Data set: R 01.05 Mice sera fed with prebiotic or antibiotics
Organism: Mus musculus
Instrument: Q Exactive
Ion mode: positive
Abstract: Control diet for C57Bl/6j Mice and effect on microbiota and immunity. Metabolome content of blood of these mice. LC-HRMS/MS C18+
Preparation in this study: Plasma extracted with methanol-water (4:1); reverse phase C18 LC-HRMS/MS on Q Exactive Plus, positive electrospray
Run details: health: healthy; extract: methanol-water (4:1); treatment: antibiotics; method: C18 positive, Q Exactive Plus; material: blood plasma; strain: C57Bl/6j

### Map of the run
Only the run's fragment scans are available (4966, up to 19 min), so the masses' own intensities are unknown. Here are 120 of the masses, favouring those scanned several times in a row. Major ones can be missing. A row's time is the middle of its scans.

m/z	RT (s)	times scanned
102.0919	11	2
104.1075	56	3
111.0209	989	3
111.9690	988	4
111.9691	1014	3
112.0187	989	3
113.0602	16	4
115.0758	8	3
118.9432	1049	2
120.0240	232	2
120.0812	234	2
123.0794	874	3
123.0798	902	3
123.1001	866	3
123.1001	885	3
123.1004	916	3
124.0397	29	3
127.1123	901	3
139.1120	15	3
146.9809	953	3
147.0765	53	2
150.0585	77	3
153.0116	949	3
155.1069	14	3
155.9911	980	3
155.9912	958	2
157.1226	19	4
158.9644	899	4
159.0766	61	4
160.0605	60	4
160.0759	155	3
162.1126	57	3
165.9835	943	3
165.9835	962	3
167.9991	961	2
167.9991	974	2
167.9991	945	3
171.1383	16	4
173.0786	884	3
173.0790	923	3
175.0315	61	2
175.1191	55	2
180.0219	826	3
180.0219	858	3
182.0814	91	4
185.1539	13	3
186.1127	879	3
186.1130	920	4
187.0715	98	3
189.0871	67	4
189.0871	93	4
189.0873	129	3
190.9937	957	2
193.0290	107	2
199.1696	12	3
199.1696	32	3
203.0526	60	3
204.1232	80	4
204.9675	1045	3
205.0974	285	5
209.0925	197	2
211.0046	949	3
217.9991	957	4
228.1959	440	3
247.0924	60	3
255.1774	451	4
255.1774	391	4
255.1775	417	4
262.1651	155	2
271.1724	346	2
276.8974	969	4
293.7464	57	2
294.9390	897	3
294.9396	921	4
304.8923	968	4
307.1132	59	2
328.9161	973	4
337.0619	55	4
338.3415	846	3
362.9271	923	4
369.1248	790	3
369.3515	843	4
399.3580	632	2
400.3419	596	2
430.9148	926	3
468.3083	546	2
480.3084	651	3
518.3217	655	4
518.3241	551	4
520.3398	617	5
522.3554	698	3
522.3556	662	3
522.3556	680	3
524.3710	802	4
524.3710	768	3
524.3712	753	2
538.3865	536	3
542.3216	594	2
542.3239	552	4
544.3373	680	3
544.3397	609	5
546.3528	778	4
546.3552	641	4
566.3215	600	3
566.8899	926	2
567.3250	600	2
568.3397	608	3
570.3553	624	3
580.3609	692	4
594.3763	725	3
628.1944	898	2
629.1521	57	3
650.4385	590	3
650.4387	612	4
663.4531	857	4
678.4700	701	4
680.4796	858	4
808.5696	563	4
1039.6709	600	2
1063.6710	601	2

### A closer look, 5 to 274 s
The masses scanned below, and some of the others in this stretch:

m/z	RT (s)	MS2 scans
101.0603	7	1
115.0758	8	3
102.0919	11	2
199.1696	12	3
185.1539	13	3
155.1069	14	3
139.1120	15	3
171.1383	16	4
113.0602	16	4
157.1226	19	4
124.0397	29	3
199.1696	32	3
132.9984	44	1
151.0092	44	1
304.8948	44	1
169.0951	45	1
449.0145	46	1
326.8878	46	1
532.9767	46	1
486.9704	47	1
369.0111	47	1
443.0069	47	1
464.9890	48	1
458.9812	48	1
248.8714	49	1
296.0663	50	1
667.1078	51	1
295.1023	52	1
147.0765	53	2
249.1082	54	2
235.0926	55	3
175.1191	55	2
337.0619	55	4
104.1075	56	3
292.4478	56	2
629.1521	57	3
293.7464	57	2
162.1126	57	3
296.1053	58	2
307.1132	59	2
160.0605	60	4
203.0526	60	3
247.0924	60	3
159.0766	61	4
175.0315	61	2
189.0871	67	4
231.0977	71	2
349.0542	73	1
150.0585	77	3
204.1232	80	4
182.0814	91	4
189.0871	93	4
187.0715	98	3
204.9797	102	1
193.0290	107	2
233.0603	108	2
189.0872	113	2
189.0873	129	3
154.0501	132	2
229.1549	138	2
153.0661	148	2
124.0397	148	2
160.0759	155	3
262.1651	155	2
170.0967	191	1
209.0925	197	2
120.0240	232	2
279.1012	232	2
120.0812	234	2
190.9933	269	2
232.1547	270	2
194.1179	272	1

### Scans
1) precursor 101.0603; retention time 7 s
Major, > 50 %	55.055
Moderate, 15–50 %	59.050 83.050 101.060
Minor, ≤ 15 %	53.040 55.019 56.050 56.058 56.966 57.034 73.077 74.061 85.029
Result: [M+H]+ of C5H8O2; a weak lead is 5-valerolactone, O=C1CCCCO1 or something close to it.
Fragment ions:
- 101.060 = C5H9O2+ precursor
- 85.029 = C4H5O2+ (loss of CH4)
- 83.050 = C5H7O+ (loss of H2O)
- 59.050 = C3H7O+ (loss of C2H2O)
- 55.055 = C4H7+ (loss of CH2O2)
Candidates for C5H8O2 [M+H]+, with the chance of each:
- 5-valerolactone, O=C1CCCCO1: 28%
- Gamma-Valerolactone, CC1CCC(=O)O1: 6%
- 4-pentenoic acid, C=CCCC(=O)O: 4%
- not listed: 62%

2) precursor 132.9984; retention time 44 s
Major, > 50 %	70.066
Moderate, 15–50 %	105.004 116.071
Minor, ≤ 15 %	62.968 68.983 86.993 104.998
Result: Probably not a sample metabolite as such: magnesium adduct ion, MgC2H5O5+. This scan alone may not settle the call.

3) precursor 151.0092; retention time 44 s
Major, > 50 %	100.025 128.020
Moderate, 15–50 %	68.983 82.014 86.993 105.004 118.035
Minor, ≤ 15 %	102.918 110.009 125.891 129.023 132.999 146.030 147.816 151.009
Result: Probably not a sample metabolite as such: magnesium adduct ion, MgC3H6NO3Na+.

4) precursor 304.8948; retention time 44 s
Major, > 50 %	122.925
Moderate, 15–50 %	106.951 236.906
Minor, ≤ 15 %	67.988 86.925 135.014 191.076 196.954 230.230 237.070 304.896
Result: Likely inorganic or metal-containing ion.

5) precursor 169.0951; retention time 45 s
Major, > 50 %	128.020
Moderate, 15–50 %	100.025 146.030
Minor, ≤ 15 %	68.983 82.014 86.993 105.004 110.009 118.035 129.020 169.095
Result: Probably not a sample metabolite as such: magnesium adduct ion, MgC7H15NO2+.

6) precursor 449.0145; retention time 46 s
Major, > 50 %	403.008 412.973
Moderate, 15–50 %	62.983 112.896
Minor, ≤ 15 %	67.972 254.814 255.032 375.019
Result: Likely inorganic or metal-containing ion.

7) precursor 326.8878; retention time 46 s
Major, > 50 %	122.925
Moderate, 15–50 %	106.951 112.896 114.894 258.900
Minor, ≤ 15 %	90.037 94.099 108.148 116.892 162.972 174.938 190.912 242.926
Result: Likely inorganic or metal-containing ion.

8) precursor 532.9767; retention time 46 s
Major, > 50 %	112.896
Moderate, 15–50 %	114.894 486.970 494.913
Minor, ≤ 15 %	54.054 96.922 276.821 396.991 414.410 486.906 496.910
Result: Likely inorganic or metal-containing ion.

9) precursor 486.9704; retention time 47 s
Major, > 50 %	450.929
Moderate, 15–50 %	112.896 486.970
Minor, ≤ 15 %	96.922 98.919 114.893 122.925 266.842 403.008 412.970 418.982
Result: Likely inorganic or metal-containing ion.

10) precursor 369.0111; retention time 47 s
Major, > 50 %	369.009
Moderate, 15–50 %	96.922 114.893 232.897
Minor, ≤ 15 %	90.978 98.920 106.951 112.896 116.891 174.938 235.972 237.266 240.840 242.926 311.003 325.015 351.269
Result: Likely inorganic or metal-containing ion.

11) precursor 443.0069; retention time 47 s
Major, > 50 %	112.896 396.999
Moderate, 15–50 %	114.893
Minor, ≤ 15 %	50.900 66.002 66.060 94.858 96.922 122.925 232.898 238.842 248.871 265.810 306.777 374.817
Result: Likely inorganic or metal-containing ion.

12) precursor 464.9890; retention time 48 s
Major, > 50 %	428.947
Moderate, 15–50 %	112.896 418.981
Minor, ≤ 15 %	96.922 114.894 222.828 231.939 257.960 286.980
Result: Likely inorganic or metal-containing ion.

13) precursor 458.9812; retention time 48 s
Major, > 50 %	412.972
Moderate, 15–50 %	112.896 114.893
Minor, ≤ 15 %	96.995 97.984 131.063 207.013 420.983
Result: Likely inorganic or metal-containing ion.

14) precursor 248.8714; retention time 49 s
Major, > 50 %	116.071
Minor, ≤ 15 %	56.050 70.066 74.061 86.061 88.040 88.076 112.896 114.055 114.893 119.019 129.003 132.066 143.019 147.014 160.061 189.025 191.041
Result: No formula scored well. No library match.

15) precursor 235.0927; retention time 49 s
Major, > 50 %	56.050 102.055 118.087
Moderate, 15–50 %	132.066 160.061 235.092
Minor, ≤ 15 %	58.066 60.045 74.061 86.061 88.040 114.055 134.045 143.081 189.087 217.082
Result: Likely Ethylenediaminetriacetic acid, O=C(O)CNCCN(CC(=O)O)CC(=O)O (C8H14N2O6, [M+H]+). Likely class: Carboxylic acids and derivatives.
Fragment ions:
- 235.092 = C8H15N2O6+ precursor
- 217.082 = C8H13N2O5+ (loss of H2O)
- 189.087 = C7H13N2O4+ (loss of CH2O2)
- 160.061 = C6H10NO4+ from *CCN(CC(=O)O)CC(=O)O
- 132.066 = C5H10NO3+ (loss of C3H5NO3)
- 118.087 = C5H12NO2+ (loss of C3H3NO4)
- 114.055 = C5H8NO2+ (loss of C3H7NO4)
- 102.055 = C4H8NO2+ from *CCNCC(=O)O
- 88.040 = C3H6NO2+ (loss of C5H9NO4)
- 86.061 = C4H8NO+ (loss of C4H7NO5)
- 74.061 = C3H8NO+ (loss of C5H7NO5)
- 60.045 = C2H6NO+ (loss of C6H9NO5)
- 56.050 = C3H6N+ (loss of C5H9NO6)
Candidates for C8H14N2O6 [M+H]+, with the chance of each:
- Ethylenediaminetriacetic acid, O=C(O)CNCCN(CC(=O)O)CC(=O)O: 71%
- not listed: 29%

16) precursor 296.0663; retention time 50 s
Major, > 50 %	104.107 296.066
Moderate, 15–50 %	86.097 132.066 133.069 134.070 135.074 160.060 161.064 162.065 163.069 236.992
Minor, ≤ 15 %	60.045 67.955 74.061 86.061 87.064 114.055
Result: Tentative composition C8H20KNO6P+. This scan alone may not settle the call.

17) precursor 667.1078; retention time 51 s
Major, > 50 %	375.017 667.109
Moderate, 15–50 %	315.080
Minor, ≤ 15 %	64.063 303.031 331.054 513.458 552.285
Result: Ranked ion formulas (unconfirmed): C33H24NaO14+ 0.13. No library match.

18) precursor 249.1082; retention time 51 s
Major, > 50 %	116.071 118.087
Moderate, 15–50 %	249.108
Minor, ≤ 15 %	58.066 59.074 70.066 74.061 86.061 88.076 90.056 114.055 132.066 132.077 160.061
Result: Tentatively 2-[2-[bis(carboxymethyl)amino]ethyl-methylamino]acetic acid, CN(CCN(CC(=O)O)CC(=O)O)CC(=O)O (C9H16N2O6, [M+H]+). Likely class: Carboxylic acids and derivatives.
Fragment ions:
- 249.108 = C9H17N2O6+ precursor
- 160.061 = C6H10NO4+ (loss of C3H7NO2)
- 132.066 = C5H10NO3+ (loss of C4H7NO3)
- 118.087 = C5H12NO2+ (loss of C4H5NO4)
- 116.071 = C5H10NO2+ (loss of C4H7NO4)
- 70.066 = C4H8N+ (loss of C5H9NO6)
Candidates for C9H16N2O6 [M+H]+, with the chance of each:
- 2-[2-[bis(carboxymethyl)amino]ethyl-methylamino]acetic acid, CN(CCN(CC(=O)O)CC(=O)O)CC(=O)O: 62%
- CC(NCCN(CC(=O)O)CC(=O)O)C(=O)O (in silico): 3%
- not listed: 35%

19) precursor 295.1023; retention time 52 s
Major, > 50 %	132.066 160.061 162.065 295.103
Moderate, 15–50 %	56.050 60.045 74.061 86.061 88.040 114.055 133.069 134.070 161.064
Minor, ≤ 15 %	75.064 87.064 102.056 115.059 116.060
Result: No formula scored well. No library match.

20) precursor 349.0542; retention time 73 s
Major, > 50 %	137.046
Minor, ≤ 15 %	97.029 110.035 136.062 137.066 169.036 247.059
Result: Tentatively Inosine-5'-monophosphate, O=c1nc[nH]c2c1ncn2C1OC(COP(=O)(O)O)C(O)C1O (C10H13N4O8P, [M+H]+). Likely class: Purine nucleotides.
Fragment ions:
- 137.046 = C5H5N4O+
- 97.029 = C5H5O2+
Candidates for C10H13N4O8P [M+H]+, with the chance of each:
- Inosine-5'-monophosphate, O=c1nc[nH]c2c1ncn2C1OC(COP(=O)(O)O)C(O)C1O: 67%
- not listed: 33%

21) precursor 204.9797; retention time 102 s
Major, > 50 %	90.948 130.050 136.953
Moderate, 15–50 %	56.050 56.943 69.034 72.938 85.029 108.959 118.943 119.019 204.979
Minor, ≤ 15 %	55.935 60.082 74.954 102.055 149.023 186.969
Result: Probably not a sample metabolite as such: iron adduct ion, FeC5H9O5+.

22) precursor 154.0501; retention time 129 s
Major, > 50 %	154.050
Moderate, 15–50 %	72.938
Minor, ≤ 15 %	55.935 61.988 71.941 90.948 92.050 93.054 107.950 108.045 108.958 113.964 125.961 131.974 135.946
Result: Tentative composition C7H8NO3+.

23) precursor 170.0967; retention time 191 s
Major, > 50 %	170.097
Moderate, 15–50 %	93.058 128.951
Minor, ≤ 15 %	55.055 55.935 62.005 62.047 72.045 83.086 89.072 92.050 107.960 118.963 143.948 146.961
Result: Tentative composition C12H12N+.

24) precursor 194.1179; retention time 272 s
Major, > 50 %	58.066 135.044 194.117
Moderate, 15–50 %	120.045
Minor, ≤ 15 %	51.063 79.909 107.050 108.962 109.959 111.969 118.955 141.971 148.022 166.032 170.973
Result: C11H16NO2+; most likely C11H15NO2 as [M+H]+. No structure assigned. This scan alone may not settle the call.
Fragment ions:
- 194.117 = C11H16NO2+ precursor
- 135.044 = C8H7O2+ (loss of C3H9N)
- 120.045 = C7H6NO+ (loss of C4H10O)
- 107.050 = C7H7O+ (loss of C4H9NO)
- 58.066 = C3H8N+ (loss of C8H8O2)
Candidates for C11H15NO2 [M+H]+, with the chance of each:
- Butyl 4-aminobenzoate, CCCCOC(=O)c1ccc(N)cc1: 8%
- 2-phenyl-2-(propylamino)acetic acid, CCCNC(C(=O)O)c1ccccc1: 5%
- not listed: 87%

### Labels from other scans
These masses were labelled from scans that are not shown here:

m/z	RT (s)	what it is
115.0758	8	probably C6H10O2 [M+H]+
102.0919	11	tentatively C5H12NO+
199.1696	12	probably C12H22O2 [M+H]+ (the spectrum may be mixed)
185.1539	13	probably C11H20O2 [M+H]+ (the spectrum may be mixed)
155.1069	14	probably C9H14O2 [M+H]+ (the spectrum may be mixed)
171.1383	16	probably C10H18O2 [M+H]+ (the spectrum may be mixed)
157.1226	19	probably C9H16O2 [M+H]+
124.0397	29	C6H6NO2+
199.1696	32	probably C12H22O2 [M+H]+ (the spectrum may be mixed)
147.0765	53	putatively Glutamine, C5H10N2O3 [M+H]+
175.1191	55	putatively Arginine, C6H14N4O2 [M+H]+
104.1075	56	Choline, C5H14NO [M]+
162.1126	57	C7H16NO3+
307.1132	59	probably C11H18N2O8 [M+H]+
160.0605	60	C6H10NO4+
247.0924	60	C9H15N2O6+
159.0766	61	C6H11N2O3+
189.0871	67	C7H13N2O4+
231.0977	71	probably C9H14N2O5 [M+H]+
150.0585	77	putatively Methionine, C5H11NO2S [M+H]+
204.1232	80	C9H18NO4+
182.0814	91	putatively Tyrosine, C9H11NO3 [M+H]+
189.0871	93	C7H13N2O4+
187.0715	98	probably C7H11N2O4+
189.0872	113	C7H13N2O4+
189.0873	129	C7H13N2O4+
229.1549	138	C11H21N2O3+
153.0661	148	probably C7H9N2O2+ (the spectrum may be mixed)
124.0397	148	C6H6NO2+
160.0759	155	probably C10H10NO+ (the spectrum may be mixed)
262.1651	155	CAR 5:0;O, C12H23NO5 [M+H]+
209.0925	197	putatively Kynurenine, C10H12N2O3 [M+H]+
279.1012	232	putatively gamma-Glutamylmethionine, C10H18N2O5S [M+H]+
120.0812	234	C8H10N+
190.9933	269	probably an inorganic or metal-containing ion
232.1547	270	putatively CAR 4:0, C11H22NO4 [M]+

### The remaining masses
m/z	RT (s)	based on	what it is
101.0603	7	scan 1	tentatively 5-valerolactone or an isomer, C5H8O2 [M+H]+
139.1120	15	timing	probably [M+H-H2O]+ of the molecule that gives 157.1226 (C9H16O2)
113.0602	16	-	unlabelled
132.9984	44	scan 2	probably a magnesium adduct ion
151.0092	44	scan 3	probably a magnesium adduct ion
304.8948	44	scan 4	probably an inorganic or metal-containing ion
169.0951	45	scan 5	probably a magnesium adduct ion
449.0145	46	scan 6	probably an inorganic or metal-containing ion
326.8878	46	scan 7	probably an inorganic or metal-containing ion
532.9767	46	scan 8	probably an inorganic or metal-containing ion
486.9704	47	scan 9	probably an inorganic or metal-containing ion
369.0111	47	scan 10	probably an inorganic or metal-containing ion
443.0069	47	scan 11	probably an inorganic or metal-containing ion
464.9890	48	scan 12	probably an inorganic or metal-containing ion
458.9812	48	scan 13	probably an inorganic or metal-containing ion
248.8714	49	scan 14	unlabelled
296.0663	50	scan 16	tentatively C8H20KNO6P+
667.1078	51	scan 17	unlabelled
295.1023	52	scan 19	unlabelled
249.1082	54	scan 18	tentatively 2-[2-[bis(carboxymethyl)amino]ethyl-methylamino]acetic acid, C9H16N2O6 [M+H]+, usually a lab contaminant
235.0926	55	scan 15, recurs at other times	likely Ethylenediaminetriacetic acid, C8H14N2O6 [M+H]+ (perhaps background, or a peak's tail)
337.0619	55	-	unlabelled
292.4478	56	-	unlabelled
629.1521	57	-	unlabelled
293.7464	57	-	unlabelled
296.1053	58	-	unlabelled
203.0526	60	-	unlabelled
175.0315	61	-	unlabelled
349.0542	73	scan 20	tentatively Inosine-5'-monophosphate, C10H13N4O8P [M+H]+
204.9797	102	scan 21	probably an iron adduct ion
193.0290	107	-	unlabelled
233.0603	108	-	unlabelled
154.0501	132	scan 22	tentatively C7H8NO3+
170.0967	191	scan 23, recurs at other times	tentatively C12H12N+ (perhaps background, or a peak's tail)
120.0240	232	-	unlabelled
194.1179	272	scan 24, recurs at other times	probably C11H15NO2 [M+H]+ (perhaps background, or a peak's tail)

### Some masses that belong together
- At 19 s, 2 masses probably come from one molecule, C9H16O2: 157.1226 [M+H]+ and 139.1120 [M+H-H2O]+.